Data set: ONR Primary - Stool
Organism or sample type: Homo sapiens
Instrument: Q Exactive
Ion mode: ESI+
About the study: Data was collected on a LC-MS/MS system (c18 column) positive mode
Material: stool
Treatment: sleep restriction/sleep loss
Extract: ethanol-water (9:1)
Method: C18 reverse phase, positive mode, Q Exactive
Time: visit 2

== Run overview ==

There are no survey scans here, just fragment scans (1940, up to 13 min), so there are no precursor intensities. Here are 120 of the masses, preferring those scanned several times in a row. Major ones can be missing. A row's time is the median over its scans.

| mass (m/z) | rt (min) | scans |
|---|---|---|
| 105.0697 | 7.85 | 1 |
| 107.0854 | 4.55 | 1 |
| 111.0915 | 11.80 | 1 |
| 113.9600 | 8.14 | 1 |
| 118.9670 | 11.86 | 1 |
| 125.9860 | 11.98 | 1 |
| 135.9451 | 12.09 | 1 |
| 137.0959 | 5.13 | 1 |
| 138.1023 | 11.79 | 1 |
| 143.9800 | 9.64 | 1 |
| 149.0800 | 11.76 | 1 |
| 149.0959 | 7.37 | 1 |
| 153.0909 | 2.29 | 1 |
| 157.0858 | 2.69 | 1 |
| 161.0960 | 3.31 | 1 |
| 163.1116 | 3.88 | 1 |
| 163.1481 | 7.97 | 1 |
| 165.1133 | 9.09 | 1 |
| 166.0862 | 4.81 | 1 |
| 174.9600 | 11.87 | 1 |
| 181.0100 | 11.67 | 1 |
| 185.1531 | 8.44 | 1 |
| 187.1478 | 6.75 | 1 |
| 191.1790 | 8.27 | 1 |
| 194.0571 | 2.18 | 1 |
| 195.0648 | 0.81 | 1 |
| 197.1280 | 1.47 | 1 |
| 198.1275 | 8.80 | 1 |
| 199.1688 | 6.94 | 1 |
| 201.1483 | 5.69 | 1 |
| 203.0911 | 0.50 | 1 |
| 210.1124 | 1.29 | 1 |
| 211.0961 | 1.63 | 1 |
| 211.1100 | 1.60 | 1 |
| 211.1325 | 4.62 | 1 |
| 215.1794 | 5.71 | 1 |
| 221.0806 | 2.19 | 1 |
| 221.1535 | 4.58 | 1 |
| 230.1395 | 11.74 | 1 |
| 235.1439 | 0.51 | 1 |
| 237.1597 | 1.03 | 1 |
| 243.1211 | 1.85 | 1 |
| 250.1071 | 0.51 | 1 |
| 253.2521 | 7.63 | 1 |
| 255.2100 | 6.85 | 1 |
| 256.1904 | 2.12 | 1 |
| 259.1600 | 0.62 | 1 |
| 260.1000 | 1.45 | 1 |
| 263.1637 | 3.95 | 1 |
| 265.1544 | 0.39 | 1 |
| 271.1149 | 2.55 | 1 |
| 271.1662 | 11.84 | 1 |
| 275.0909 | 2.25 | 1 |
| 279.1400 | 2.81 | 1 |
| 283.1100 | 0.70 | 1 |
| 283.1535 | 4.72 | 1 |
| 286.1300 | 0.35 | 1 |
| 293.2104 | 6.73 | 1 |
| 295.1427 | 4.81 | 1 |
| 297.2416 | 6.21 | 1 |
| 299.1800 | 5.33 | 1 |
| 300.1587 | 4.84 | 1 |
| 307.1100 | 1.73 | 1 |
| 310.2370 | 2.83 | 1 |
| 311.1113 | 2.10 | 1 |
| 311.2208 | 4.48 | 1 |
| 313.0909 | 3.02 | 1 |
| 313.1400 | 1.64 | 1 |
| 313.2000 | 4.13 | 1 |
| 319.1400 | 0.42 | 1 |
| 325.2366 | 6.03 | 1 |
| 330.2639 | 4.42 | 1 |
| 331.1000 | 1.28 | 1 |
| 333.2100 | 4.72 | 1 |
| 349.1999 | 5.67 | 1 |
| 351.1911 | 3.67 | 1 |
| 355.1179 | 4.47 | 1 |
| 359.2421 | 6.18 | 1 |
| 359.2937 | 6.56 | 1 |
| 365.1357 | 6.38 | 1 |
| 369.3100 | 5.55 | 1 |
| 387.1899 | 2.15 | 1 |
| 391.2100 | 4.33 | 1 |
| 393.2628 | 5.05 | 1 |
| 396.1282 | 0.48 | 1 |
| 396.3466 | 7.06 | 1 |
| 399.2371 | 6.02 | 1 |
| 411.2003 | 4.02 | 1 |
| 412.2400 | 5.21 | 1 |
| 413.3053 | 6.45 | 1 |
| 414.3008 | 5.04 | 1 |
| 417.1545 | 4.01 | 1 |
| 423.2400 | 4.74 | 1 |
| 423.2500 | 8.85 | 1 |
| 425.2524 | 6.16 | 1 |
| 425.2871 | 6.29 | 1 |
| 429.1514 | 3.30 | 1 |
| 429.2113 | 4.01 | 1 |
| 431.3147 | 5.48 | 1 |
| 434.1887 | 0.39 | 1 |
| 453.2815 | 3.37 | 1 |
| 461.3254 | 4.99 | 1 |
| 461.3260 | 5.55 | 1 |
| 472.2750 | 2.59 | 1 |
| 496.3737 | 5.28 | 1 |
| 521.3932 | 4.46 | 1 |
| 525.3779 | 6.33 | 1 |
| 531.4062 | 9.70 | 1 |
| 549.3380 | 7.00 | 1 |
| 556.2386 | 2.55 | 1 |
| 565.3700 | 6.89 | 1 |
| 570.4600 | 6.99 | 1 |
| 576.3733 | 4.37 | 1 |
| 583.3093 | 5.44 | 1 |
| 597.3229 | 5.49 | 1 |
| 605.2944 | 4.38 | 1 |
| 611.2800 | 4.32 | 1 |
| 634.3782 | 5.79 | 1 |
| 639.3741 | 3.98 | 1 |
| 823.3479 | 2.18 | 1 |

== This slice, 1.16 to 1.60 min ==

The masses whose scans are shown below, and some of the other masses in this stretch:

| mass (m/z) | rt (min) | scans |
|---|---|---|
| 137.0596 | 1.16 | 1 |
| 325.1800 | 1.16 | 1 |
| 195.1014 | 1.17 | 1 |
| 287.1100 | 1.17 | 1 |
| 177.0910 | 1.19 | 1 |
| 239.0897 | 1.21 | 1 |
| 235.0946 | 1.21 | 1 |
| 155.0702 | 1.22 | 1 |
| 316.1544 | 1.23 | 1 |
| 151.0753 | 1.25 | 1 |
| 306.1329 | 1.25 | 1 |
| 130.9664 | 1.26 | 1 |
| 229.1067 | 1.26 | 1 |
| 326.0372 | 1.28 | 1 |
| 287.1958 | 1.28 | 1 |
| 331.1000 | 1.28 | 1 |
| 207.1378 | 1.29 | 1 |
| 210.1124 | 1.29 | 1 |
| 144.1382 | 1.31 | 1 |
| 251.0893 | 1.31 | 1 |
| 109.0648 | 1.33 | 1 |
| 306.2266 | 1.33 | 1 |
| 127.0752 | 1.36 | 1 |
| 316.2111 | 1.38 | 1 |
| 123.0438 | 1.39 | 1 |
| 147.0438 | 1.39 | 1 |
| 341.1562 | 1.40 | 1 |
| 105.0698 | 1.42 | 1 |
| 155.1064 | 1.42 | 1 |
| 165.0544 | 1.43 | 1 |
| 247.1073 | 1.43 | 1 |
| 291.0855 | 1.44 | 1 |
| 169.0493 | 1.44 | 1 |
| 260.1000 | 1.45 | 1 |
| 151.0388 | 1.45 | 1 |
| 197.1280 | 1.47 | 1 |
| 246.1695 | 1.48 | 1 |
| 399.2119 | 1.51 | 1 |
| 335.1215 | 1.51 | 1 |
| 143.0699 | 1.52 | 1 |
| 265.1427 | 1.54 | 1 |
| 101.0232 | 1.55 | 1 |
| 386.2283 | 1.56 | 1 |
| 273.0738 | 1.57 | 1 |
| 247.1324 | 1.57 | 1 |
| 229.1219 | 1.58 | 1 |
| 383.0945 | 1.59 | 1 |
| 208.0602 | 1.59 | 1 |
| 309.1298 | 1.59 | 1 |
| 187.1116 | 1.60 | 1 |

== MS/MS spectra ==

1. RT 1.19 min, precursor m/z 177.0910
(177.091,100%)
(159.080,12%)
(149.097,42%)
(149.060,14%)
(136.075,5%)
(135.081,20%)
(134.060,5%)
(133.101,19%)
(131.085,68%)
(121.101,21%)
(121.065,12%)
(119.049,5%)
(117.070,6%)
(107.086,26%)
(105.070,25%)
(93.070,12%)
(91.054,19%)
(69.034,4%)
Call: The ion is C11H13O2+.
Fragment ions:
69.034 = C4H5O+
91.054 = C7H7+ (C4H6O2 lost)
93.070 = C7H9+ (C4H4O2 lost)
105.070 = C8H9+ (C3H4O2 lost)
107.086 = C8H11+ (C3H2O2 lost)
117.070 = C9H9+ (C2H4O2 lost)
119.049 = C8H7O+ (C3H6O lost)
121.065 = C8H9O+ (C3H4O lost)
131.085 = C10H11+ (CH2O2 lost)
133.101 = C10H13+ (CO2 lost)
135.081 = C9H11O+ (C2H2O lost)
149.060 = C9H9O2+ (C2H4 lost)
149.097 = C10H13O+ (CO lost)
159.080 = C11H11O+ (H2O lost)
177.091 = C11H13O2+ precursor

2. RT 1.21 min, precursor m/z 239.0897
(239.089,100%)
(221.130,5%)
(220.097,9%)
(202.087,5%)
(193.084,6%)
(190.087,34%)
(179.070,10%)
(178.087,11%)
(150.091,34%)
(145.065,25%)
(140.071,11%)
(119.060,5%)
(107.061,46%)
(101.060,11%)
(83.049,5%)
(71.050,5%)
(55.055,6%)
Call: Neutral losses: CH2O2 to 193.084. By mass alone: 119.060 C7H7N2+, 107.061 C6H7N2+, 101.060 C5H9O2+, 83.049 C5H7O+, 55.055 C4H7+. No confident formula. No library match.

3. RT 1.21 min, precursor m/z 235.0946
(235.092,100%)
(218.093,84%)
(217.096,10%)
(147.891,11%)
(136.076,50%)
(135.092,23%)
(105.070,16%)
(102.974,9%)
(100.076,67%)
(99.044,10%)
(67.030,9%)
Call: By mass alone: 105.070 C8H9+, 100.076 C5H10NO+, 99.044 C5H7O2+, 67.030 C3H3N2+. No confident formula. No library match.

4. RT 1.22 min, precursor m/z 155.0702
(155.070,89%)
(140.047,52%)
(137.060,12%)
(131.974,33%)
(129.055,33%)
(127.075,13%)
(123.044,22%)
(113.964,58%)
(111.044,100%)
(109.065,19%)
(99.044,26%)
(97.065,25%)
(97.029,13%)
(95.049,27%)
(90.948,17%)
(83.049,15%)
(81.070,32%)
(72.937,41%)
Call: Ion C8H11O3+, likely [M+H]+ of C8H10O3; structure open. Likely class: Phenols.
Ranked candidates for C8H10O3 [M+H]+:
0.38 Syringol, COc1cccc(OC)c1O
0.06 2,5-Dimethoxyphenol, COc1ccc(OC)c(O)c1
0.04 2,4-Dimethoxyphenol, COc1ccc(O)c(OC)c1
0.52 not listed
Fragment ions:
81.070 = C6H9+ (C2H2O3 lost)
83.049 = C5H7O+ (C3H4O2 lost)
95.049 = C6H7O+ (C2H4O2 lost)
97.029 = C5H5O2+ (C3H6O lost)
97.065 = C6H9O+ (C2H2O2 lost)
99.044 = C5H7O2+ (C3H4O lost)
109.065 = C7H9O+ (CH2O2 lost)
111.044 = C6H7O2+ (C2H4O lost)
123.044 = C7H7O2+ (CH4O lost)
127.075 = C7H11O2+ (CO lost)
129.055 = C6H9O3+ (C2H2 lost)
137.060 = C8H9O2+ (H2O lost)
140.047 = C7H8O3+•
155.070 = C8H11O3+ precursor

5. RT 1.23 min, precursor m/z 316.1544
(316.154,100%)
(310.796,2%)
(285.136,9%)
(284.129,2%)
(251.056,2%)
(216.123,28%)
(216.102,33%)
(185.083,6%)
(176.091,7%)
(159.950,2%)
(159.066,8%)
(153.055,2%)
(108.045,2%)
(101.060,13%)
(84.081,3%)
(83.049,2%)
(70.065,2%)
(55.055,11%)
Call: The ion is C18H22NO4+.
Fragment ions:
55.055 = C4H7+
70.065 = C4H8N+
83.049 = C5H7O+
84.081 = C5H10N+
101.060 = C5H9O2+
108.045 = C6H6NO+
153.055 = C8H9O3+
159.066 = C7H11O4+
176.091 = C7H14NO4+
185.083 = C12H11NO+•
216.102 = C13H14NO2+
216.123 = C10H18NO4+
284.129 = C17H18NO3+ (CH4O lost)
285.136 = C17H19NO3+•
316.154 = C18H22NO4+ precursor

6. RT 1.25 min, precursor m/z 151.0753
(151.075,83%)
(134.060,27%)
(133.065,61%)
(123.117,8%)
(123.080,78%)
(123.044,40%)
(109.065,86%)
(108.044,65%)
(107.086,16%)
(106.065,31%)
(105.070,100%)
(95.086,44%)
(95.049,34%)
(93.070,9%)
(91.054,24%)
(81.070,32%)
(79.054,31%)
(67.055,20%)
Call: The ion is C9H11O2+.
Fragment ions:
67.055 = C5H7+ (C4H4O2 lost)
79.054 = C6H7+ (C3H4O2 lost)
81.070 = C6H9+ (C3H2O2 lost)
91.054 = C7H7+ (C2H4O2 lost)
93.070 = C7H9+ (C2H2O2 lost)
95.049 = C6H7O+ (C3H4O lost)
95.086 = C7H11+ (C2O2 lost)
105.070 = C8H9+ (CH2O2 lost)
107.086 = C8H11+ (CO2 lost)
109.065 = C7H9O+ (C2H2O lost)
123.044 = C7H7O2+ (C2H4 lost)
123.080 = C8H11O+ (CO lost)
133.065 = C9H9O+ (H2O lost)
151.075 = C9H11O2+ precursor

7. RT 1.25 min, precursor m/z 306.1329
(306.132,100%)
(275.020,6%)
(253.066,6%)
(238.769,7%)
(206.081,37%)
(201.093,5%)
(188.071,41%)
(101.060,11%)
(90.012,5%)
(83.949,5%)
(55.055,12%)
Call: Ranked ion formulas (unconfirmed): C16H20NO5+ 0.80. Under C16H20NO5+: assigned ions: 206.081 C11H12NO3+, 188.071 C11H10NO2+, 101.060 C5H9O2+, 55.055 C4H7+. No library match.

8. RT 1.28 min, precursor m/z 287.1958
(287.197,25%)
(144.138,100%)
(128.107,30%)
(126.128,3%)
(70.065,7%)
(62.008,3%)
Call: Ion formula probably C14H27N2O4+.
Ranked candidates for C14H26N2O4 [M+H]+:
0.28 CCOC(=O)NCCC(=O)NCCCC1CCCCO1
0.72 not listed
Fragment ions:
70.065 = C4H8N+
128.107 = C7H14NO+
144.138 = C8H18NO+
287.197 = C14H27N2O4+ precursor

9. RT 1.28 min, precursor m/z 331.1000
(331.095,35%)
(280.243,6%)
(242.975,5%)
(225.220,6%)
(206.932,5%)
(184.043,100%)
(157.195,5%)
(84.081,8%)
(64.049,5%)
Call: By mass alone: 84.081 C5H10N+. No confident formula. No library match.

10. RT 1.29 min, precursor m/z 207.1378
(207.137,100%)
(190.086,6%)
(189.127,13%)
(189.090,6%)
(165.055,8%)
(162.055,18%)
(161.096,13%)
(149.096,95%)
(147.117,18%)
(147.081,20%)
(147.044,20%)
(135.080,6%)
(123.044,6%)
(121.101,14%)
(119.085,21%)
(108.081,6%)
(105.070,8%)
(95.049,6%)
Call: The ion is C13H19O2+.
Ranked candidates for C13H18O2 [M+H]+:
0.05 4-Oxo-b-ionone, CC(=O)C=CC1=C(C)C(=O)CCC1(C)C
0.05 3,5,5-trimethyl-4-[(E)-3-oxobut-1-enyl]cyclohex-2-en-1-one, CC(=O)C=CC1C(C)=CC(=O)CC1(C)C
0.90 not listed
Fragment ions:
95.049 = C6H7O+
105.070 = C8H9+
119.085 = C9H11+ (C4H8O2 lost)
123.044 = C7H7O2+ (C6H12 lost)
135.080 = C9H11O+ (C4H8O lost)
147.081 = C10H11O+ (C3H8O lost)
147.117 = C11H15+ (C2H4O2 lost)
149.096 = C10H13O+ (C3H6O lost)
161.096 = C11H13O+ (C2H6O lost)
189.127 = C13H17O+ (H2O lost)
207.137 = C13H19O2+ precursor

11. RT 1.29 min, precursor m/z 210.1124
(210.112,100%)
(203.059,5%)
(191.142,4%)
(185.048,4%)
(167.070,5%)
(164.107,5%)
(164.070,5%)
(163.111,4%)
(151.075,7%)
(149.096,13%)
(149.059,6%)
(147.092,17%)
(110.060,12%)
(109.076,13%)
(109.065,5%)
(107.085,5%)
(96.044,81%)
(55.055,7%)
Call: The ion is C11H16NO3+.
Ranked candidates for C11H15NO3 [M+H]+:
0.16 CN1C(=O)C2(C)C3CCC(O3)C2(C)C1=O
0.04 CC(C)(C)OC(=O)N1C(=O)C2C=CC1C2
0.80 not listed
Fragment ions:
55.055 = C4H7+
96.044 = C5H6NO+
107.085 = C8H11+
109.065 = C7H9O+
110.060 = C6H8NO+
149.059 = C9H9O2+ (C2H7NO lost)
149.096 = C10H13O+ (CH3NO2 lost)
151.075 = C9H11O2+ (C2H5NO lost)
164.070 = C9H10NO2+ (C2H6O lost)
164.107 = C10H14NO+ (CH2O2 lost)
167.070 = C9H11O3+ (C2H5N lost)
210.112 = C11H16NO3+ precursor

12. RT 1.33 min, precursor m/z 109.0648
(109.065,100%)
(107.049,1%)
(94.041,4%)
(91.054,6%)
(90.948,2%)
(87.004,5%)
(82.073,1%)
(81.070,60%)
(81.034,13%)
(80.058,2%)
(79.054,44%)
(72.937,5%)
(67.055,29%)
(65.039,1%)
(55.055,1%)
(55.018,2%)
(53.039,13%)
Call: The ion is C7H9O+.
Fragment ions:
53.039 = C4H5+ (C3H4O lost)
67.055 = C5H7+ (C2H2O lost)
79.054 = C6H7+ (CH2O lost)
81.034 = C5H5O+ (C2H4 lost)
81.070 = C6H9+ (CO lost)
91.054 = C7H7+ (H2O lost)
109.065 = C7H9O+ precursor

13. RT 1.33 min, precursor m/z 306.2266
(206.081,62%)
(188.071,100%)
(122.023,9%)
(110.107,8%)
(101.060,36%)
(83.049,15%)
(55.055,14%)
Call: By mass alone: 101.060 C5H9O2+, 83.049 C5H7O+, 55.055 C4H7+. No confident formula. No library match.

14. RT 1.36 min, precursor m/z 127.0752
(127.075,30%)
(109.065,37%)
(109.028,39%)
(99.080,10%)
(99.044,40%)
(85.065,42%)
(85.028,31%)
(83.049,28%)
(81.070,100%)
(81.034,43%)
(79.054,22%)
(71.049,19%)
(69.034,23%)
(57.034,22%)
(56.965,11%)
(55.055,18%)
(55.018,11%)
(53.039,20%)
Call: The ion is C7H11O2+.
Fragment ions:
53.039 = C4H5+ (C3H6O2 lost)
55.018 = C3H3O+ (C4H8O lost)
55.055 = C4H7+ (C3H4O2 lost)
57.034 = C3H5O+ (C4H6O lost)
69.034 = C4H5O+ (C3H6O lost)
71.049 = C4H7O+ (C3H4O lost)
79.054 = C6H7+ (CH4O2 lost)
81.034 = C5H5O+ (C2H6O lost)
81.070 = C6H9+ (CH2O2 lost)
83.049 = C5H7O+ (C2H4O lost)
85.028 = C4H5O2+ (C3H6 lost)
85.065 = C5H9O+ (C2H2O lost)
99.044 = C5H7O2+ (C2H4 lost)
99.080 = C6H11O+ (CO lost)
109.065 = C7H9O+ (H2O lost)
127.075 = C7H11O2+ precursor

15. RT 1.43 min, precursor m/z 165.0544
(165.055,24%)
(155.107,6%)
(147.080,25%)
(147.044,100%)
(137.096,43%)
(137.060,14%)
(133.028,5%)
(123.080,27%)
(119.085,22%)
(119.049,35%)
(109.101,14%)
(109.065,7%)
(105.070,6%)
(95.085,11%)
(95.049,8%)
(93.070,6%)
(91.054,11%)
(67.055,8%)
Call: The ion is C9H9O3+.
Fragment ions:
67.055 = C5H7+ (C4H2O3 lost)
91.054 = C7H7+ (C2H2O3 lost)
93.070 = C7H9+ (C2O3 lost)
95.049 = C6H7O+ (C3H2O2 lost)
109.065 = C7H9O+ (C2O2 lost)
119.049 = C8H7O+ (CH2O2 lost)
133.028 = C8H5O2+ (CH4O lost)
137.060 = C8H9O2+ (CO lost)
147.044 = C9H7O2+ (H2O lost)
165.055 = C9H9O3+ precursor

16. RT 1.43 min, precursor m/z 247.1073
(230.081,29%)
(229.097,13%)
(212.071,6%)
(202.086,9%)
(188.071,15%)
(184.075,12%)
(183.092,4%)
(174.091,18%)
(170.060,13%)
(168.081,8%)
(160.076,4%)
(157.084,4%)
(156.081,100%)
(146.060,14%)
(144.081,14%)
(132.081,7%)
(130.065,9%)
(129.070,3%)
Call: Ion C13H15N2O3+, likely [M+H]+ of C13H14N2O3; structure open.
Ranked candidates for C13H14N2O3 [M+H]+:
0.43 O=C(O)C1Cc2c([nH]c3ccccc23)C(CO)N1
0.04 2-amino-5-(1H-indol-3-yl)-4-oxopentanoic acid, NC(CC(=O)Cc1c[nH]c2ccccc12)C(=O)O
0.53 not listed
Fragment ions:
130.065 = C9H8N+
132.081 = C9H10N+
144.081 = C10H10N+
146.060 = C9H8NO+
156.081 = C11H10N+ (C2H5NO3 lost)
168.081 = C12H10N+ (CH5NO3 lost)
170.060 = C11H8NO+ (C2H7NO2 lost)
174.091 = C11H12NO+ (C2H3NO2 lost)
183.092 = C12H11N2+ (CH2O2 + H2O lost)
184.075 = C12H10NO+ (CH5NO2 lost)
188.071 = C11H10NO2+ (C2H5NO lost)
202.086 = C12H12NO2+ (CH3NO lost)
212.071 = C13H10NO2+ (H2O + NH3 lost)
229.097 = C13H13N2O2+ (H2O lost)
230.081 = C13H12NO3+ (NH3 lost)

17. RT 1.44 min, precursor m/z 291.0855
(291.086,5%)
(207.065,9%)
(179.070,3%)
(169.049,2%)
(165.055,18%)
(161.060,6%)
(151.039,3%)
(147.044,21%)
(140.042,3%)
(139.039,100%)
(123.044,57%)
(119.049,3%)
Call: [M+H]+, C15H14O6, Oc1cc(O)c2c(c1)OC(c1ccc(O)c(O)c1)C(O)C2, epicatechin [level 2] The spectrum does not separate it from 3`,4,4`,5,7-Pentahydroxyflavan (Oc1cc(O)c2c(c1)OC(c1ccc(O)c(O)c1)CC2O).
Fragment ions:
119.049 = C8H7O+
123.044 = C7H7O2+
139.039 = C7H7O3+
147.044 = C9H7O2+
151.039 = C8H7O3+
161.060 = C10H9O2+
165.055 = C9H9O3+
169.049 = C8H9O4+
179.070 = C10H11O3+
207.065 = C11H11O4+ (C4H4O2 lost)
291.086 = C15H15O6+ precursor

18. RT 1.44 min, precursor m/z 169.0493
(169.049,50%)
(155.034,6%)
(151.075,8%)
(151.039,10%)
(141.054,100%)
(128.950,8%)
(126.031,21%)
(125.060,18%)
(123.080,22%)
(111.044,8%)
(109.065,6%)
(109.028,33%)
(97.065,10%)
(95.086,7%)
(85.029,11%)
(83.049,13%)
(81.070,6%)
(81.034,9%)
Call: Ion C8H9O4+, likely [M+H]+ of C8H8O4; structure open.
Ranked candidates for C8H8O4 [M+H]+:
0.18 2,6-Dimethoxyquinone, COC1=CC(=O)C=C(OC)C1=O
0.14 2,5-Dimethoxy-1,4-benzoquinone, COC1=CC(=O)C(OC)=CC1=O
0.05 4,5-dimethoxycyclohexa-3,5-diene-1,2-dione, COC1=CC(=O)C(=O)C=C1OC
0.04 3,5-dimethoxycyclohexa-3,5-diene-1,2-dione, COC1=CC(=O)C(=O)C(OC)=C1
0.59 not listed
Fragment ions:
81.034 = C5H5O+ (C3H4O3 lost)
81.070 = C6H9+ (C2O4 lost)
83.049 = C5H7O+ (C3H2O3 lost)
85.029 = C4H5O2+ (C4H4O2 lost)
97.065 = C6H9O+ (C2O3 lost)
109.028 = C6H5O2+ (C2H4O2 lost)
111.044 = C6H7O2+ (C2H2O2 lost)
125.060 = C7H9O2+ (CO2 lost)
126.031 = C6H6O3+•
141.054 = C7H9O3+ (CO lost)
151.039 = C8H7O3+ (H2O lost)
155.034 = C7H7O4+ (CH2 lost)
169.049 = C8H9O4+ precursor

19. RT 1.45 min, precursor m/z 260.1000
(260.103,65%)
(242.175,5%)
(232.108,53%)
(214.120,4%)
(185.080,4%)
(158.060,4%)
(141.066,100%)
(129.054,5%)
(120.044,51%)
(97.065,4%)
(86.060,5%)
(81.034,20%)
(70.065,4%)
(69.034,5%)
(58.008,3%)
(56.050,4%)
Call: Ion formula probably C13H14N3O3+.
Fragment ions:
69.034 = C4H5O+
70.065 = C4H8N+
81.034 = C5H5O+
86.060 = C4H8NO+
97.065 = C6H9O+
120.044 = C7H6NO+
129.054 = C6H9O3+
141.066 = C6H9N2O2+
158.060 = C10H8NO+
232.108 = C12H14N3O2+ (CO lost)
260.103 = C13H14N3O3+ precursor

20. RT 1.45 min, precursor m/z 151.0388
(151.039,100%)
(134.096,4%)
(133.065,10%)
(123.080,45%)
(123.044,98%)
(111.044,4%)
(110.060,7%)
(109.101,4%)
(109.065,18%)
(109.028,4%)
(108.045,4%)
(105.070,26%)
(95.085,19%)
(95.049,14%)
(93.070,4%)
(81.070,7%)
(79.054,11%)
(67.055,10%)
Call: Comes out with scan 18, and the two masses fit one molecule, C8H8O4, as [M+H]+ there and [M+H-H2O]+ here. So this ion is probably C8H7O3+.
Ranked candidates:
0.07 2,6-bis(hydroxymethyl)cyclohexa-2,5-diene-1,4-dione, O=C1C=C(CO)C(=O)C(CO)=C1 as [M+H-H2O]+
0.04 4-methyl-3,6-dioxocyclohexa-1,4-diene-1-carbaldehyde, CC1=CC(=O)C(C=O)=CC1=O as [M+H]+
0.03 3,5-dihydroxy-4,6-dimethylcyclohexa-3,5-diene-1,2-dione, CC1=C(O)C(=O)C(=O)C(C)=C1O as [M+H-H2O]+
0.86 not listed
Fragment ions:
67.055 = C5H7+ (C3O3 lost)
79.054 = C6H7+ (C2O3 lost)
95.049 = C6H7O+ (C2O2 lost)
123.044 = C7H7O2+ (CO lost)
151.039 = C8H7O3+ precursor

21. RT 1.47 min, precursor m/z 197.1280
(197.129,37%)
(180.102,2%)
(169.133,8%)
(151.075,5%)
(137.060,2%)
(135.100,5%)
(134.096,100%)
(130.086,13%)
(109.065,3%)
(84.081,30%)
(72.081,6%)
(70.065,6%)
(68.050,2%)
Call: The ion is C10H17N2O2+. Likely class: Carboxylic acids and derivatives.
Fragment ions:
70.065 = C4H8N+
72.081 = C4H10N+
84.081 = C5H10N+
130.086 = C6H12NO2+ (C4H5N lost)
134.096 = C9H12N+ (CH5NO2 lost)
151.075 = C9H11O2+ (CH6N2 lost)
169.133 = C9H17N2O+ (CO lost)
197.129 = C10H17N2O2+ precursor

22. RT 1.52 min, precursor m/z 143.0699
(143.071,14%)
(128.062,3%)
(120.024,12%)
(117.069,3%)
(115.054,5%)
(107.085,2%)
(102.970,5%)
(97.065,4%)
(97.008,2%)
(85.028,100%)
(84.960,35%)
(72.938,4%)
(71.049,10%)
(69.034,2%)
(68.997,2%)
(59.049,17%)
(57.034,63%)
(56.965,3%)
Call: The ion is C7H11O3+.
Fragment ions:
57.034 = C3H5O+ (C4H6O2 lost)
59.049 = C3H7O+ (C4H4O2 lost)
71.049 = C4H7O+ (C3H4O2 lost)
85.028 = C4H5O2+ (C3H6O lost)
143.071 = C7H11O3+ precursor

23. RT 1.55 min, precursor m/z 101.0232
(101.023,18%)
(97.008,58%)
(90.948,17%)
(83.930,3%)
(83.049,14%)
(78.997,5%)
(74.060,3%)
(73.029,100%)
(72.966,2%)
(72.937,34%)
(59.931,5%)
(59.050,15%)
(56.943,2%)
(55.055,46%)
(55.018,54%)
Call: The ion is C4H5O3+.

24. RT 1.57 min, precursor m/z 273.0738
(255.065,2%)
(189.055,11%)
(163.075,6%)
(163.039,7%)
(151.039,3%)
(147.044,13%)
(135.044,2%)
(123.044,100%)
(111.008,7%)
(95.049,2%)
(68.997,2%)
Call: The ion is C15H13O5+.
Fragment ions:
111.008 = C5H3O3+
123.044 = C7H7O2+
147.044 = C9H7O2+
163.039 = C9H7O3+
189.055 = C11H9O3+ (C4H4O2 lost)

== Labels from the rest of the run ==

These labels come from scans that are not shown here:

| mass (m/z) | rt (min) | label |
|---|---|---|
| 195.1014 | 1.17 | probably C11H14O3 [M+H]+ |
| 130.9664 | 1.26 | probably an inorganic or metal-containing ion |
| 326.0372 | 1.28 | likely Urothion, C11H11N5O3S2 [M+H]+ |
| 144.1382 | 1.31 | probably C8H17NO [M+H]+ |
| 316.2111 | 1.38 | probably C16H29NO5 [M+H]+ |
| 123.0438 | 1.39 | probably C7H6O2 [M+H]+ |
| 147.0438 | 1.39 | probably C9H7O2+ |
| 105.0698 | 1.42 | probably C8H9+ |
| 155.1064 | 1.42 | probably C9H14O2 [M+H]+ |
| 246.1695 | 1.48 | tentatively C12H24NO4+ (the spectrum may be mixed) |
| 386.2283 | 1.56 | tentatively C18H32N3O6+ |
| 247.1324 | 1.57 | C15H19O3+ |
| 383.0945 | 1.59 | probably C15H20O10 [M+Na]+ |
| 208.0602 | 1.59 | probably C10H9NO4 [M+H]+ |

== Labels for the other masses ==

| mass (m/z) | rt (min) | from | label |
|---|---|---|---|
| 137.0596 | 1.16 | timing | probably [M+H-H2O]+ of the molecule that gives 155.0702 (C8H10O3) |
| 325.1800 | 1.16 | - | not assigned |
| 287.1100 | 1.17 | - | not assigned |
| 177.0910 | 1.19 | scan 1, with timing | probably [M+H-H2O]+ of the molecule that gives 195.1014 (C11H14O3) |
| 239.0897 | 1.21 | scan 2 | not assigned |
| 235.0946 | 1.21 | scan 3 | not assigned |
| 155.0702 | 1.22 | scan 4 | probably C8H10O3 [M+H]+ |
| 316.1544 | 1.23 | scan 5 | C18H22NO4+ |
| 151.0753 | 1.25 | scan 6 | C9H11O2+ |
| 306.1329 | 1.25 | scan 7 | not assigned |
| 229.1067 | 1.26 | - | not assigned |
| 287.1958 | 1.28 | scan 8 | tentatively C14H27N2O4+ |
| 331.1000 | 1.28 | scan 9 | not assigned |
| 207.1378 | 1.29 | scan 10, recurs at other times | C13H19O2+ (perhaps background, or a peak's tail) |
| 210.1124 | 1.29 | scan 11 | C11H16NO3+ |
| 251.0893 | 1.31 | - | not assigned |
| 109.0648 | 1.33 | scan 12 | C7H9O+ |
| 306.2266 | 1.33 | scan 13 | not assigned |
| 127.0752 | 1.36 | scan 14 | C7H11O2+ |
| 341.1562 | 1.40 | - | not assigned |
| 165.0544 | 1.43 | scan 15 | C9H9O3+ |
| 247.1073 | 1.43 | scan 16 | probably C13H14N2O3 [M+H]+ |
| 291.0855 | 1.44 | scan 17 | putatively epicatechin or an isomer, C15H14O6 [M+H]+ |
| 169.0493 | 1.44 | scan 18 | probably C8H8O4 [M+H]+ |
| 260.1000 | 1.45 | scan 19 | tentatively C13H14N3O3+ |
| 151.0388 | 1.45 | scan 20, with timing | probably [M+H-H2O]+ of the molecule that gives 169.0493 (C8H8O4) |
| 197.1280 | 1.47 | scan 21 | C10H17N2O2+ |
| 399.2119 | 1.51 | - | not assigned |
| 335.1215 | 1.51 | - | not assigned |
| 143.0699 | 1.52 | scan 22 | C7H11O3+ |
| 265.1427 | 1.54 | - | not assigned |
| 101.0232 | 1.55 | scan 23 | probably C4H5O3+ |
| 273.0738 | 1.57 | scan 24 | C15H13O5+ |
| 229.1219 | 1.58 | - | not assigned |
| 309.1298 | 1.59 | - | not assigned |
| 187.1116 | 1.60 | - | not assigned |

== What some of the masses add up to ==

- At 1.17 min, 2 masses probably come from one molecule, C11H14O3: 195.1014 [M+H]+ and 177.0910 [M+H-H2O]+.
- At 1.22 min, 2 masses probably come from one molecule, C8H10O3: 155.0702 [M+H]+ and 137.0596 [M+H-H2O]+.
- At 1.44 min, 2 masses probably come from one molecule, C8H8O4: 169.0493 [M+H]+ and 151.0388 [M+H-H2O]+.